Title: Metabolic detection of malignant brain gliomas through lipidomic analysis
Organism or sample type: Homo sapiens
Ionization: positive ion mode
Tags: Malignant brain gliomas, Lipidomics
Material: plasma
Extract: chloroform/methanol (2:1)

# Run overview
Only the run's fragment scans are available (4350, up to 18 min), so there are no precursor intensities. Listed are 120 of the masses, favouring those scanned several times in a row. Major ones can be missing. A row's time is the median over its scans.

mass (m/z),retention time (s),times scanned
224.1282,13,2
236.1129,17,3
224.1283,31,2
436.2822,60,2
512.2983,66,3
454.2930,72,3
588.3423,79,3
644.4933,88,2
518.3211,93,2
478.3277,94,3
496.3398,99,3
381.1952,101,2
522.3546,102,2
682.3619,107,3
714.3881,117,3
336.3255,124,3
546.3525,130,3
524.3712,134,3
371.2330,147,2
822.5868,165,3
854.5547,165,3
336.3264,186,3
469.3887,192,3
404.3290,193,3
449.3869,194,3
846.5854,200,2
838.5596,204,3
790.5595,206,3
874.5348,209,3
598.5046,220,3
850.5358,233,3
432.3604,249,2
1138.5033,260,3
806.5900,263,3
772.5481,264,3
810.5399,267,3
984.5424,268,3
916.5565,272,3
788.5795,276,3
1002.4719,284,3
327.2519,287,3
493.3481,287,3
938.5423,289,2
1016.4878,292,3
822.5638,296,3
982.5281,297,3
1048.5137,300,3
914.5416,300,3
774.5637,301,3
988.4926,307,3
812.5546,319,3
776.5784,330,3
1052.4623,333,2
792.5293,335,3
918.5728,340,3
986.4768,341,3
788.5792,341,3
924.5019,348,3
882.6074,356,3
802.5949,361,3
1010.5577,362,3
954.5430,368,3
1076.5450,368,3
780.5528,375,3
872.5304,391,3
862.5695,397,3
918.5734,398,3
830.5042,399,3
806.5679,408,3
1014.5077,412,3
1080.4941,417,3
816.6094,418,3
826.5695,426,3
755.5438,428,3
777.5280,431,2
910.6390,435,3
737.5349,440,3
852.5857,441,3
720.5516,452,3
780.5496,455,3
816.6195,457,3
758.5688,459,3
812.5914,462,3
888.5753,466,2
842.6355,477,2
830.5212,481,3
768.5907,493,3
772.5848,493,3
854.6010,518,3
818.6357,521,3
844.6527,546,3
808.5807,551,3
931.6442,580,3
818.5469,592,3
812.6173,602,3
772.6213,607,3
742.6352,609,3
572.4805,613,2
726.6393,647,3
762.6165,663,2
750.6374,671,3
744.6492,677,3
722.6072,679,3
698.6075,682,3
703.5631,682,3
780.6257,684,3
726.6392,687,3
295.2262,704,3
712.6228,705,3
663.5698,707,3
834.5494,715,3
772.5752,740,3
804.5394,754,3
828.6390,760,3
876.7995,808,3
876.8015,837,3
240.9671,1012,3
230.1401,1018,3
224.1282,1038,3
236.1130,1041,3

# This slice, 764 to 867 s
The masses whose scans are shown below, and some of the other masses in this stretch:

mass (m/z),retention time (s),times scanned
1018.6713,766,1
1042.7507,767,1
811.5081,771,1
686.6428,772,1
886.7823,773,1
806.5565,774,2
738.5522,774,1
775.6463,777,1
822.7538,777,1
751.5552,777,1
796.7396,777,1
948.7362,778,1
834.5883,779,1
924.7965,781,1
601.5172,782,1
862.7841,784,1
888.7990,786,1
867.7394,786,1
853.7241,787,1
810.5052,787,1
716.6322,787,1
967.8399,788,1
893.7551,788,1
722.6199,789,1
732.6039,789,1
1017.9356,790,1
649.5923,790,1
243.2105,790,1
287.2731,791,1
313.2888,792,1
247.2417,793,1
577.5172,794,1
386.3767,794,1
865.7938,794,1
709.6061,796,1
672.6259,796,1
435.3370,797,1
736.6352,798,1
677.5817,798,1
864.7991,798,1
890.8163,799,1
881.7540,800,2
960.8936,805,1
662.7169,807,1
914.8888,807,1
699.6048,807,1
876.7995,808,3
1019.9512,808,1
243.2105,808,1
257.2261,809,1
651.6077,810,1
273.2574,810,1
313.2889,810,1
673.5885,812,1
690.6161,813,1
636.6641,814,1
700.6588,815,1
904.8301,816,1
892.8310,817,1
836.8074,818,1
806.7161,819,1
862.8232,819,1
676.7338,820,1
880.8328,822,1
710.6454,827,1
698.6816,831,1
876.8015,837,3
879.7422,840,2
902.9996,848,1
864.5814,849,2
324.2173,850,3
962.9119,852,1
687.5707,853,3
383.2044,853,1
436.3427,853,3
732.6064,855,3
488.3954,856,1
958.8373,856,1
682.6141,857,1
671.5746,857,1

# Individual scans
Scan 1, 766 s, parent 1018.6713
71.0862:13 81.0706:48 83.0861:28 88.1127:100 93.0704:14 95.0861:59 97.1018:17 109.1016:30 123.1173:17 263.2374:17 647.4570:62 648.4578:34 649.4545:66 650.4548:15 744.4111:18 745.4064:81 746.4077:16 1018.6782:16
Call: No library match. No confident formula. By mass alone: 123.1173 C9H15+, 109.1016 C8H13+, 97.1018 C7H13+, 95.0861 C7H11+, 93.0704 C7H9+, 88.1127 C5H14N+, 83.0861 C6H11+, 81.0706 C6H9+, 71.0862 C5H11+.

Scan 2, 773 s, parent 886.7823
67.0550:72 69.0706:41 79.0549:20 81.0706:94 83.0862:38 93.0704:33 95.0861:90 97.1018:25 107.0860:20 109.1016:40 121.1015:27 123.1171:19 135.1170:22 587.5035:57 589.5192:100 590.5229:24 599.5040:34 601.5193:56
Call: Composition C56H104NO6+; not identified further. Estimated probability 1.00.
Peak assignments:
601.5193 = C39H69O4+
599.5040 = C39H67O4+
589.5192 = C38H69O4+
587.5035 = C38H67O4+
135.1170 = C10H15+
123.1171 = C9H15+
121.1015 = C9H13+
109.1016 = C8H13+
107.0860 = C8H11+
97.1018 = C7H13+
95.0861 = C7H11+
93.0704 = C7H9+
83.0862 = C6H11+
81.0706 = C6H9+
79.0549 = C6H7+
69.0706 = C5H9+
67.0550 = C5H7+

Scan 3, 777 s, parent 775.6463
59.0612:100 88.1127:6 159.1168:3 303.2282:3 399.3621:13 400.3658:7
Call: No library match. No confident formula. By mass alone: 88.1127 C5H14N+, 59.0612 C2H7N2+.

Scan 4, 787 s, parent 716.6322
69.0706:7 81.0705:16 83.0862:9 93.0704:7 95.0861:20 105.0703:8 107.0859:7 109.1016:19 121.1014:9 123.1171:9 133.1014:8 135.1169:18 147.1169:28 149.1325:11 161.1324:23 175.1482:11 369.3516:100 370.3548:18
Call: Composition C47H83NNaO2+; not identified further. Another ion of the same compound would help confirm this. Estimated probability 0.91.
Peak assignments:
175.1482 = C13H19+
161.1324 = C12H17+
149.1325 = C11H17+
147.1169 = C11H15+
135.1169 = C10H15+
133.1014 = C10H13+
123.1171 = C9H15+
121.1014 = C9H13+
109.1016 = C8H13+
107.0859 = C8H11+
105.0703 = C8H9+
95.0861 = C7H11+
93.0704 = C7H9+
83.0862 = C6H11+
81.0705 = C6H9+
69.0706 = C5H9+

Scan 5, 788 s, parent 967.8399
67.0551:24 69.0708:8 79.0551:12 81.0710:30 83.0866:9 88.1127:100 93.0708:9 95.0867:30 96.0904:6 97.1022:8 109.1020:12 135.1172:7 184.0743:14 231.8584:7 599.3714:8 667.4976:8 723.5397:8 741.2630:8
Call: Composition C61H111N2O6+; not identified further. Another ion of the same compound would help confirm this. Estimated probability 0.95.
Peak assignments:
135.1172 = C10H15+
109.1020 = C8H13+
97.1022 = C7H13+
95.0867 = C7H11+
93.0708 = C7H9+
88.1127 = C5H14N+
83.0866 = C6H11+
81.0710 = C6H9+
79.0551 = C6H7+
69.0708 = C5H9+
67.0551 = C5H7+

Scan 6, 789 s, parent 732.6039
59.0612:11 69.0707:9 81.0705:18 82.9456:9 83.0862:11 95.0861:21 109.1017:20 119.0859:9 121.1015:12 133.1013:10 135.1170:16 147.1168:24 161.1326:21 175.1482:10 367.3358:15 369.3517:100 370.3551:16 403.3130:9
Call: Composition C47H83KNO2+; not identified further. Another ion of the same compound would help confirm this. Estimated probability 0.94.
Peak assignments:
369.3517 = C27H45+
367.3358 = C27H43+
175.1482 = C13H19+
161.1326 = C12H17+
147.1168 = C11H15+
135.1170 = C10H15+
133.1013 = C10H13+
121.1015 = C9H13+
119.0859 = C9H11+
109.1017 = C8H13+
95.0861 = C7H11+
83.0862 = C6H11+
81.0705 = C6H9+
69.0707 = C5H9+

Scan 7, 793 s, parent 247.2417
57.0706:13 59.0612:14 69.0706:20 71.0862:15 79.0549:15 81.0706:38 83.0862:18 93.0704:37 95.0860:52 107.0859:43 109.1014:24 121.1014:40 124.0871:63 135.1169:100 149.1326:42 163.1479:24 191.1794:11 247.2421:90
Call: Composition C18H31+; not identified further. Estimated probability 1.00.
Peak assignments:
247.2421 = precursor
191.1794 = C14H23+ (loss of C4H8)
163.1479 = C12H19+ (loss of C6H12)
149.1326 = C11H17+ (loss of C7H14)
135.1169 = C10H15+ (loss of C8H16)
121.1014 = C9H13+ (loss of C9H18)
109.1014 = C8H13+ (loss of C10H18)
107.0859 = C8H11+ (loss of C10H20)
95.0860 = C7H11+ (loss of C11H20)
93.0704 = C7H9+ (loss of C11H22)
83.0862 = C6H11+ (loss of C12H20)
81.0706 = C6H9+ (loss of C12H22)
79.0549 = C6H7+ (loss of C12H24)
71.0862 = C5H11+ (loss of C13H20)
69.0706 = C5H9+ (loss of C13H22)
57.0706 = C4H9+ (loss of C14H22)

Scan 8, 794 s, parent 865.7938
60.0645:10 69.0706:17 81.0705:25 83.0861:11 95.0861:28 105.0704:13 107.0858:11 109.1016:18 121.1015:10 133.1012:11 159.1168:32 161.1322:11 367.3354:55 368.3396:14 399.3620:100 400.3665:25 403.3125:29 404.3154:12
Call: Composition C53H105N2O6+; not identified further. Another ion of the same compound would help confirm this. Estimated probability 0.91.
Peak assignments:
161.1322 = C12H17+
159.1168 = C12H15+
133.1012 = C10H13+
121.1015 = C9H13+
109.1016 = C8H13+
107.0858 = C8H11+
105.0704 = C8H9+
95.0861 = C7H11+
83.0861 = C6H11+
81.0705 = C6H9+
69.0706 = C5H9+

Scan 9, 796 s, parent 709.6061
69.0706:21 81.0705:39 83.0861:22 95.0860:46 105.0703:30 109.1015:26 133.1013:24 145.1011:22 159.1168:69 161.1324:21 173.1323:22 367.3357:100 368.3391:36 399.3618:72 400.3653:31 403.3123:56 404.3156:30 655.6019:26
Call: Best ion formula, uncertain: C44H83ClNO3+. What was isolated is the M+1 isotope of that ion. Estimated probability 0.81.

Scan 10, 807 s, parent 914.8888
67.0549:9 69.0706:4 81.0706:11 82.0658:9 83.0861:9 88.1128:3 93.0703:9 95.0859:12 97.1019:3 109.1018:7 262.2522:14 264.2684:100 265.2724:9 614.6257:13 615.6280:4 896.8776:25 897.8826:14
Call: Ion C60H116NO4+, likely [M+H]+ of C60H115NO4; structure open. Estimated probability 0.71.
Chance of each structure for C60H115NO4 [M+H]+:
0.18 CCCCCCCCC=CCCCCCCCC(=O)OCC(NC(=O)CCCCCCCCCCCCCCCCCCCCCCC)C(O)C=CCCCCCCCCCCCCC (in silico)
0.82 not listed
Peak assignments:
896.8776 = C60H114NO3+ (loss of H2O)
614.6257 = C42H80NO+
264.2684 = C18H34N+
262.2522 = C18H32N+
109.1018 = C8H13+
95.0859 = C7H11+
93.0703 = C7H9+
83.0861 = C6H11+
82.0658 = C5H8N+
81.0706 = C6H9+
67.0549 = C5H7+

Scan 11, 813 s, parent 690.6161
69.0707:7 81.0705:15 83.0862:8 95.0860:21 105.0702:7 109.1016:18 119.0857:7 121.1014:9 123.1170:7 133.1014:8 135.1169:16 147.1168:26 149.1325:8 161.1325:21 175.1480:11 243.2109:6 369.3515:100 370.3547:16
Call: Composition C45H81NNaO2+; not identified further. Another ion of the same compound would help confirm this. Estimated probability 0.98.
Peak assignments:
175.1480 = C13H19+
161.1325 = C12H17+
149.1325 = C11H17+
147.1168 = C11H15+
135.1169 = C10H15+
133.1014 = C10H13+
123.1170 = C9H15+
121.1014 = C9H13+
119.0857 = C9H11+
109.1016 = C8H13+
105.0702 = C8H9+
95.0860 = C7H11+
83.0862 = C6H11+
81.0705 = C6H9+
69.0707 = C5H9+

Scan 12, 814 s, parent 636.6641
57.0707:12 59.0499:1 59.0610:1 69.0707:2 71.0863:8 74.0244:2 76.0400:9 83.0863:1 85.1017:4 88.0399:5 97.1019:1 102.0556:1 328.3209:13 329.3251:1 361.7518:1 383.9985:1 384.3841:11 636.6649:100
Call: The ion is best explained as C42H86NO2+.
Peak assignments:
636.6649 = precursor
384.3841 = C24H50NO2+
328.3209 = C20H42NO2+
102.0556 = C4H8NO2+
97.1019 = C7H13+
88.0399 = C3H6NO2+
85.1017 = C6H13+
83.0863 = C6H11+
76.0400 = C2H6NO2+
74.0244 = C2H4NO2+
71.0863 = C5H11+
69.0707 = C5H9+
59.0499 = C3H7O+
57.0707 = C4H9+

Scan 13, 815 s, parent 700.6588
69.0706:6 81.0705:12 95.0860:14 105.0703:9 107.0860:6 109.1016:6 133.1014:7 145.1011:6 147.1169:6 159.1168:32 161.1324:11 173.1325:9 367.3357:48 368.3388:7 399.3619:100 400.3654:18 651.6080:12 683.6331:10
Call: Ion C46H86NO3+, likely [M+NH4]+ of C46H82O3; structure open. Estimated probability 0.93.
Peak assignments:
683.6331 = C46H83O3+ (loss of NH3)
651.6080 = C45H79O2+
399.3619 = C28H47O+
367.3357 = C27H43+
173.1325 = C13H17+
161.1324 = C12H17+
159.1168 = C12H15+
147.1169 = C11H15+
145.1011 = C11H13+
133.1014 = C10H13+
109.1016 = C8H13+
107.0860 = C8H11+
105.0703 = C8H9+
95.0860 = C7H11+
81.0705 = C6H9+
69.0706 = C5H9+

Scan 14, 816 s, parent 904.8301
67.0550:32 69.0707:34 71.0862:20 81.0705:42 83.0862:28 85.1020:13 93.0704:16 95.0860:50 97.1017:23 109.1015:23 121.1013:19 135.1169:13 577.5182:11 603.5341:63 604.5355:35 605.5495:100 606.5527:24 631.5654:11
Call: Composition C57H110NO6+; not identified further. Estimated probability 1.00. Class: Glycerolipids.
Peak assignments:
631.5654 = C41H75O4+
605.5495 = C39H73O4+
604.5355 = C38H70NO4+
603.5341 = C39H71O4+
577.5182 = C37H69O4+
135.1169 = C10H15+
121.1013 = C9H13+
109.1015 = C8H13+
97.1017 = C7H13+
95.0860 = C7H11+
93.0704 = C7H9+
85.1020 = C6H13+
83.0862 = C6H11+
81.0705 = C6H9+
71.0862 = C5H11+
69.0707 = C5H9+
67.0550 = C5H7+

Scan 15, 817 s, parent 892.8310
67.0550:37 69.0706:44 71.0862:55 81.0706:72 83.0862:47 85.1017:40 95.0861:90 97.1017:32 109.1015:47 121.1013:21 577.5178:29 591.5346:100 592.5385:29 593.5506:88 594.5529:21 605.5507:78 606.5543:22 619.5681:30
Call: Composition C56H110NO6+; not identified further. Estimated probability 1.00.
Peak assignments:
619.5681 = C40H75O4+
605.5507 = C39H73O4+
593.5506 = C38H73O4+
591.5346 = C38H71O4+
577.5178 = C37H69O4+
121.1013 = C9H13+
109.1015 = C8H13+
97.1017 = C7H13+
95.0861 = C7H11+
85.1017 = C6H13+
83.0862 = C6H11+
81.0706 = C6H9+
71.0862 = C5H11+
69.0706 = C5H9+
67.0550 = C5H7+

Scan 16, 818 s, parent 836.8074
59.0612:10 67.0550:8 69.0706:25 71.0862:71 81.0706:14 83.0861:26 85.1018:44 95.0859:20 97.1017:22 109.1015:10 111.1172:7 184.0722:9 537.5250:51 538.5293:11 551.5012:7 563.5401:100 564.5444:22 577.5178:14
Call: Composition C53H106NO5+; not identified further. Estimated probability 1.00.
Peak assignments:
563.5401 = C37H71O3+
551.5012 = C35H67O4+
537.5250 = C35H69O3+
111.1172 = C8H15+
109.1015 = C8H13+
97.1017 = C7H13+
95.0859 = C7H11+
85.1018 = C6H13+
83.0861 = C6H11+
81.0706 = C6H9+
71.0862 = C5H11+
69.0706 = C5H9+
67.0550 = C5H7+

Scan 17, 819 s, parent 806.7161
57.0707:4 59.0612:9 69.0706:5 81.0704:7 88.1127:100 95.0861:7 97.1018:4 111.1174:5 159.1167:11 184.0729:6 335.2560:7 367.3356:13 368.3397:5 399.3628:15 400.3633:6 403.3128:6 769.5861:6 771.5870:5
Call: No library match. No confident formula. By mass alone: 95.0861 C7H11+, 88.1127 C5H14N+, 81.0704 C6H9+, 69.0706 C5H9+, 59.0612 C2H7N2+.

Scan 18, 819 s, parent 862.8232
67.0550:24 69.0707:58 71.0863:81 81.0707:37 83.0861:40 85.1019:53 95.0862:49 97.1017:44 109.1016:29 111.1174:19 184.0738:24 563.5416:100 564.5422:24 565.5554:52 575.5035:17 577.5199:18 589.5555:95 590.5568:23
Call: Composition C55H108NO5+; not identified further. Estimated probability 1.00.
Peak assignments:
589.5555 = C39H73O3+
577.5199 = C37H69O4+
565.5554 = C37H73O3+
563.5416 = C37H71O3+
111.1174 = C8H15+
109.1016 = C8H13+
97.1017 = C7H13+
95.0862 = C7H11+
85.1019 = C6H13+
83.0861 = C6H11+
81.0707 = C6H9+
71.0863 = C5H11+
69.0707 = C5H9+
67.0550 = C5H7+

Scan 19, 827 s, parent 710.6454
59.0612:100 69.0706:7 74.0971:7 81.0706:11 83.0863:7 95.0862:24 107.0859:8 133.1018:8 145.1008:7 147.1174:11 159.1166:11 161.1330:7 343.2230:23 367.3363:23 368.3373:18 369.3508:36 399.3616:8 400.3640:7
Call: Composition C47H84NO3+; not identified further. Some main peaks are unassigned, so the spectrum may be mixed.

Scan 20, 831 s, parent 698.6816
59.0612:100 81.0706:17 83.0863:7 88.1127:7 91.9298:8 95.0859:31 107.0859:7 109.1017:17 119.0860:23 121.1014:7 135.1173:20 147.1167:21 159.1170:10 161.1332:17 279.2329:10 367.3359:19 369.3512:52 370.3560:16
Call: Level 3: CE 20:0 | C47H84O2 | [M+NH4]+.
Peak assignments:
369.3512 = C27H45+
367.3359 = C27H43+
279.2329 = C18H31O2+
161.1332 = C12H17+
159.1170 = C12H15+
147.1167 = C11H15+
135.1173 = C10H15+
121.1014 = C9H13+
119.0860 = C9H11+
109.1017 = C8H13+
107.0859 = C8H11+
95.0859 = C7H11+
88.1127 = C5H14N+
83.0863 = C6H11+
81.0706 = C6H9+

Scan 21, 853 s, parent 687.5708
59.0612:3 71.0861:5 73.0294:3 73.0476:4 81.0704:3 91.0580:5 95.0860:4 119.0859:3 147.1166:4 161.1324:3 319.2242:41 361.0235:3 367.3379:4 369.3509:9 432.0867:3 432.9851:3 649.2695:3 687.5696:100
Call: Best ion formula, uncertain: C45H76NaO3+. Estimated probability 0.73. Class: Steroids and steroid derivatives. This scan alone may not settle the call.
Peak assignments:
687.5696 = precursor
319.2242 = C18H32NaO3+
161.1324 = C12H17+
147.1166 = C11H15+
119.0859 = C9H11+
95.0860 = C7H11+
81.0704 = C6H9+
73.0294 = C3H5O2+
71.0861 = C5H11+

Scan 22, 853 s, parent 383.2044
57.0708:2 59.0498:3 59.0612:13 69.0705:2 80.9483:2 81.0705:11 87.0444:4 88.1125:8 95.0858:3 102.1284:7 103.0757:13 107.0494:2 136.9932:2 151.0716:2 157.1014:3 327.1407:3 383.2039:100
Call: Best ion formula, uncertain: C18H32NaO7+. Estimated probability 0.72.
Peak assignments:
383.2039 = precursor
327.1407 = C14H24NaO7+ (loss of C4H8)
157.1014 = C12H13+
107.0494 = C7H7O+
103.0757 = C5H11O2+
95.0858 = C7H11+
87.0444 = C4H7O2+
81.0705 = C6H9+
69.0705 = C5H9+
59.0498 = C3H7O+
57.0708 = C4H9+

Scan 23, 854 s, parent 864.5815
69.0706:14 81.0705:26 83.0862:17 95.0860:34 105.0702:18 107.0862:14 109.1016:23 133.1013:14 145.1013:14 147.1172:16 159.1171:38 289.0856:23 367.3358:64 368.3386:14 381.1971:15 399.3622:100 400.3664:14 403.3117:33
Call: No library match. No confident formula. By mass alone: 159.1171 C12H15+, 147.1172 C11H15+, 109.1016 C8H13+, 107.0862 C8H11+, 105.0702 C8H9+, 95.0860 C7H11+, 83.0862 C6H11+, 81.0705 C6H9+, 69.0706 C5H9+.

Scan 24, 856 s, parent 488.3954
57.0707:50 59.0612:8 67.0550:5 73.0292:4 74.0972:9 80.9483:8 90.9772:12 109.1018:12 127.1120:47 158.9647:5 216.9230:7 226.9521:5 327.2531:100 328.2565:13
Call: Best ion formula, uncertain: C27H54NO6+.
Peak assignments:
327.2531 = C19H35O4+ (loss of C8H19NO2)
127.1120 = C8H15O+
109.1018 = C8H13+
73.0292 = C3H5O2+
67.0550 = C5H7+
57.0707 = C4H9+

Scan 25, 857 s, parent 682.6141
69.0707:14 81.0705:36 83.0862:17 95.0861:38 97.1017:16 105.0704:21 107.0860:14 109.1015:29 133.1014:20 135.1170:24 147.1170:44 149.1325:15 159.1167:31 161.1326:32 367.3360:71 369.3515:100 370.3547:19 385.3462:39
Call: Likely the lipid CE 18:2;O (C45H76O3, [M+NH4]+). Estimated probability 0.82.
Peak assignments:
385.3462 = C27H45O+
369.3515 = C27H45+
367.3360 = C27H43+
161.1326 = C12H17+
159.1167 = C12H15+
149.1325 = C11H17+
147.1170 = C11H15+
135.1170 = C10H15+
133.1014 = C10H13+
109.1015 = C8H13+
107.0860 = C8H11+
105.0704 = C8H9+
97.1017 = C7H13+
95.0861 = C7H11+
83.0862 = C6H11+
81.0705 = C6H9+
69.0707 = C5H9+

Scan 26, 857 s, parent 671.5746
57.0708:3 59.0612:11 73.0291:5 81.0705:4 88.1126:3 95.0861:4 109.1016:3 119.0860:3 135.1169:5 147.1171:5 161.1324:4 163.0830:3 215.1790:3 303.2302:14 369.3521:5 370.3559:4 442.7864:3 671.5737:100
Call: Likely the lipid CE 18:2 (C45H76O2, [M+Na]+). This scan alone may not settle the call. Estimated probability 0.83.
Peak assignments:
671.5737 = precursor
303.2302 = C18H32NaO2+
161.1324 = C12H17+
147.1171 = C11H15+
135.1169 = C10H15+
119.0860 = C9H11+
109.1016 = C8H13+
95.0861 = C7H11+
81.0705 = C6H9+
73.0291 = C3H5O2+
57.0708 = C4H9+

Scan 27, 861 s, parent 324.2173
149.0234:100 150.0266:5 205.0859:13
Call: [M+NH4]+ of C18H26O4; a weak lead is 2-O-(3-methylbutyl) 1-O-pentyl benzene-1,2-dicarboxylate, CCCCCOC(=O)c1ccccc1C(=O)OCCC(C)C or something close to it. Estimated probability 0.51.
Peak assignments:
149.0234 = C8H5O3+

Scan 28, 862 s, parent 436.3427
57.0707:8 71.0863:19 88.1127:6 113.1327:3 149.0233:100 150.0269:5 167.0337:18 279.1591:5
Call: Ion C26H46NO4+, likely [M+NH4]+ of C26H42O4; structure open. Estimated probability 0.92.
Chance of each structure for C26H42O4 [M+NH4]+:
0.11 Dinonyl phthalate, CCCCCCCCCOC(=O)c1ccccc1C(=O)OCCCCCCCCC
0.05 Octyl decyl phthalate, CCCCCCCCCCOC(=O)c1ccccc1C(=O)OCCCCCCCC
0.04 1-O-heptyl 2-O-undecyl benzene-1,2-dicarboxylate, CCCCCCCCCCCOC(=O)c1ccccc1C(=O)OCCCCCCC
0.03 bis(2-ethylheptyl) benzene-1,2-dicarboxylate, CCCCCC(CC)COC(=O)c1ccccc1C(=O)OCC(CC)CCCCC
0.77 not listed
Peak assignments:
279.1591 = C16H23O4+ (loss of C10H23N)
167.0337 = C8H7O4+
149.0233 = C8H5O3+
71.0863 = C5H11+
57.0707 = C4H9+

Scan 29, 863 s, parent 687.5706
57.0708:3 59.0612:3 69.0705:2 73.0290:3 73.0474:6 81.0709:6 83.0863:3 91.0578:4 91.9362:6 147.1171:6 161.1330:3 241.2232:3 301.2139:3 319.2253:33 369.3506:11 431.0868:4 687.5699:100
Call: Likely the lipid CE 18:2;O (C45H76O3, [M+Na]+). Estimated probability 0.83.
Peak assignments:
687.5699 = precursor
319.2253 = C18H32NaO3+
301.2139 = C18H30NaO2+
161.1330 = C12H17+
147.1171 = C11H15+
83.0863 = C6H11+
81.0709 = C6H9+
73.0290 = C3H5O2+
69.0705 = C5H9+
57.0708 = C4H9+

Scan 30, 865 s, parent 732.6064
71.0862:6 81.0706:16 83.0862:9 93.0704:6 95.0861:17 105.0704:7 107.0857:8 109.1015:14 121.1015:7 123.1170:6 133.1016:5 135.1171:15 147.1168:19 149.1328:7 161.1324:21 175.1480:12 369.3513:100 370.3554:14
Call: Best ion formula, uncertain: C47H83KNO2+. Another ion of the same compound would help confirm this. Estimated probability 0.59.
Peak assignments:
369.3513 = C27H45+
175.1480 = C13H19+
161.1324 = C12H17+
149.1328 = C11H17+
147.1168 = C11H15+
135.1171 = C10H15+
133.1016 = C10H13+
123.1170 = C9H15+
121.1015 = C9H13+
109.1015 = C8H13+
107.0857 = C8H11+
105.0704 = C8H9+
95.0861 = C7H11+
93.0704 = C7H9+
83.0862 = C6H11+
81.0706 = C6H9+
71.0862 = C5H11+

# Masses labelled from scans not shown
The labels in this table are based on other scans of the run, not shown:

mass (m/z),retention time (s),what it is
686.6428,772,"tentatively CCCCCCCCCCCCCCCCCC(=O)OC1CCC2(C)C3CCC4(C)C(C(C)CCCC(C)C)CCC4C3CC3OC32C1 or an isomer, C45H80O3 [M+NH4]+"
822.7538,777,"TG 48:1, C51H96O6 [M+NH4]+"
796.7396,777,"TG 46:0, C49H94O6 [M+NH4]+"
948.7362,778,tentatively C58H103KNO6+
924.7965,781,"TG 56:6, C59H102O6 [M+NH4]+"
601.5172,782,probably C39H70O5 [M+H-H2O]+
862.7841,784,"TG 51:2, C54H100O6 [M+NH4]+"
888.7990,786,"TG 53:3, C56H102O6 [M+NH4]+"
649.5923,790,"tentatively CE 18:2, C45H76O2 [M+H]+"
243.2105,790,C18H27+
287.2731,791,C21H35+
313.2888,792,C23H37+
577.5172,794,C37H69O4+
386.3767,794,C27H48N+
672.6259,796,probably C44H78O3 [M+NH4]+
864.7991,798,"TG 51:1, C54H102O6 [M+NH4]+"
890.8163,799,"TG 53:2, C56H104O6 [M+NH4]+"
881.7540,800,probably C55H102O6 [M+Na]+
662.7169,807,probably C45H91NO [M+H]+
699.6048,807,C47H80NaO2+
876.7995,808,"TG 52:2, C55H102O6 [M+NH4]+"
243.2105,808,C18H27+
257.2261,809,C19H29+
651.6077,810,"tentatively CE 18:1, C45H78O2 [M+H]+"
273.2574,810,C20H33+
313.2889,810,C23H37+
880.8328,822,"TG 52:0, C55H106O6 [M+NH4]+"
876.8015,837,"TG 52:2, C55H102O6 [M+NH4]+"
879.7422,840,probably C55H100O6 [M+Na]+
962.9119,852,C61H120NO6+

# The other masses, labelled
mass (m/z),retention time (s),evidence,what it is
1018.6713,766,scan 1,not assigned
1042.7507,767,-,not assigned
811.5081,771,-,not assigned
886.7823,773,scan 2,C56H104NO6+
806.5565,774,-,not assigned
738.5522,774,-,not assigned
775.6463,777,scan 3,not assigned
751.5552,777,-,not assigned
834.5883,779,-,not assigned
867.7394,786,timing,probably [M+Na]+ of the molecule that gives 862.7841 (TG 51:2)
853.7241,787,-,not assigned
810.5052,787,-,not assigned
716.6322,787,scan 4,probably C47H83NNaO2+
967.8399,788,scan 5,probably C61H111N2O6+
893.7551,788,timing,probably [M+Na]+ of the molecule that gives 888.7990 (TG 53:3)
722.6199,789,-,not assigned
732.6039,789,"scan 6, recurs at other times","probably C47H83KNO2+ (perhaps background, or a peak's tail)"
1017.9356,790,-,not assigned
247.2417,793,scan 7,C18H31+
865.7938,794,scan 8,probably C53H105N2O6+
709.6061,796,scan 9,perhaps an isotope peak of C44H83ClNO3+
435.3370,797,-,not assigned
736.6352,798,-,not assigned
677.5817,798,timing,probably [M+Na]+ of the molecule that gives 672.6259 (C44H78O3)
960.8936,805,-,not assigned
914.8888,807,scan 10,probably C60H115NO4 [M+H]+
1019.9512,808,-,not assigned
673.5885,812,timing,probably [M+Na]+ of the molecule that gives 651.6077 (tentatively CE 18:1)
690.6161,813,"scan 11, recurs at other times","probably C45H81NNaO2+ (perhaps background, or a peak's tail)"
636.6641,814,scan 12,C42H86NO2+
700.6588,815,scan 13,probably C46H82O3 [M+NH4]+
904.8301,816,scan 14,C57H110NO6+
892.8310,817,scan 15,C56H110NO6+
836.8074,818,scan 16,C53H106NO5+
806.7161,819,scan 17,not assigned
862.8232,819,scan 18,C55H108NO5+
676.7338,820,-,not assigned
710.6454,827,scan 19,probably C47H84NO3+ (the spectrum may be mixed)
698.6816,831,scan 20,"CE 20:0, C47H84O2 [M+NH4]+"
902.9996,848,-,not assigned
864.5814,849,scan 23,not assigned
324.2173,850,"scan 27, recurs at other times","tentatively 2-O-(3-methylbutyl) 1-O-pentyl benzene-1,2-dicarboxylate or an isomer, C18H26O4 [M+NH4]+, usually a lab contaminant (perhaps background, or a peak's tail)"
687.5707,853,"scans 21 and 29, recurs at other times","likely CE 18:2;O, C45H76O3 [M+Na]+ (perhaps background, or a peak's tail)"
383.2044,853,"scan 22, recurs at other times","tentatively C18H32NaO7+ (perhaps background, or a peak's tail)"
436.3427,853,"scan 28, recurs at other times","probably C26H42O4 [M+NH4]+ (perhaps background, or a peak's tail)"
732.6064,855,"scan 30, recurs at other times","tentatively C47H83KNO2+ (perhaps background, or a peak's tail)"
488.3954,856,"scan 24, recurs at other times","tentatively C27H54NO6+ (perhaps background, or a peak's tail)"
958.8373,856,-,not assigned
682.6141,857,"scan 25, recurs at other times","likely CE 18:2;O, C45H76O3 [M+NH4]+ (perhaps background, or a peak's tail)"
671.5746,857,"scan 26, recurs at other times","likely CE 18:2, C45H76O2 [M+Na]+ (perhaps background, or a peak's tail)"

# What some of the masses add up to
- At 784 s, 2 masses probably come from one molecule, TG 51:2 (C54H100O6): 862.7841 [M+NH4]+ and 867.7394 [M+Na]+.
- At 786 s, 2 masses probably come from one molecule, TG 53:3 (C56H102O6): 888.7990 [M+NH4]+ and 893.7551 [M+Na]+.
- At 796 s, 2 masses probably come from one molecule, C44H78O3: 672.6259 [M+NH4]+ and 677.5817 [M+Na]+.
- At 810 s, 2 masses probably come from one molecule, tentatively CE 18:1 (C45H78O2): 651.6077 [M+H]+ and 673.5885 [M+Na]+.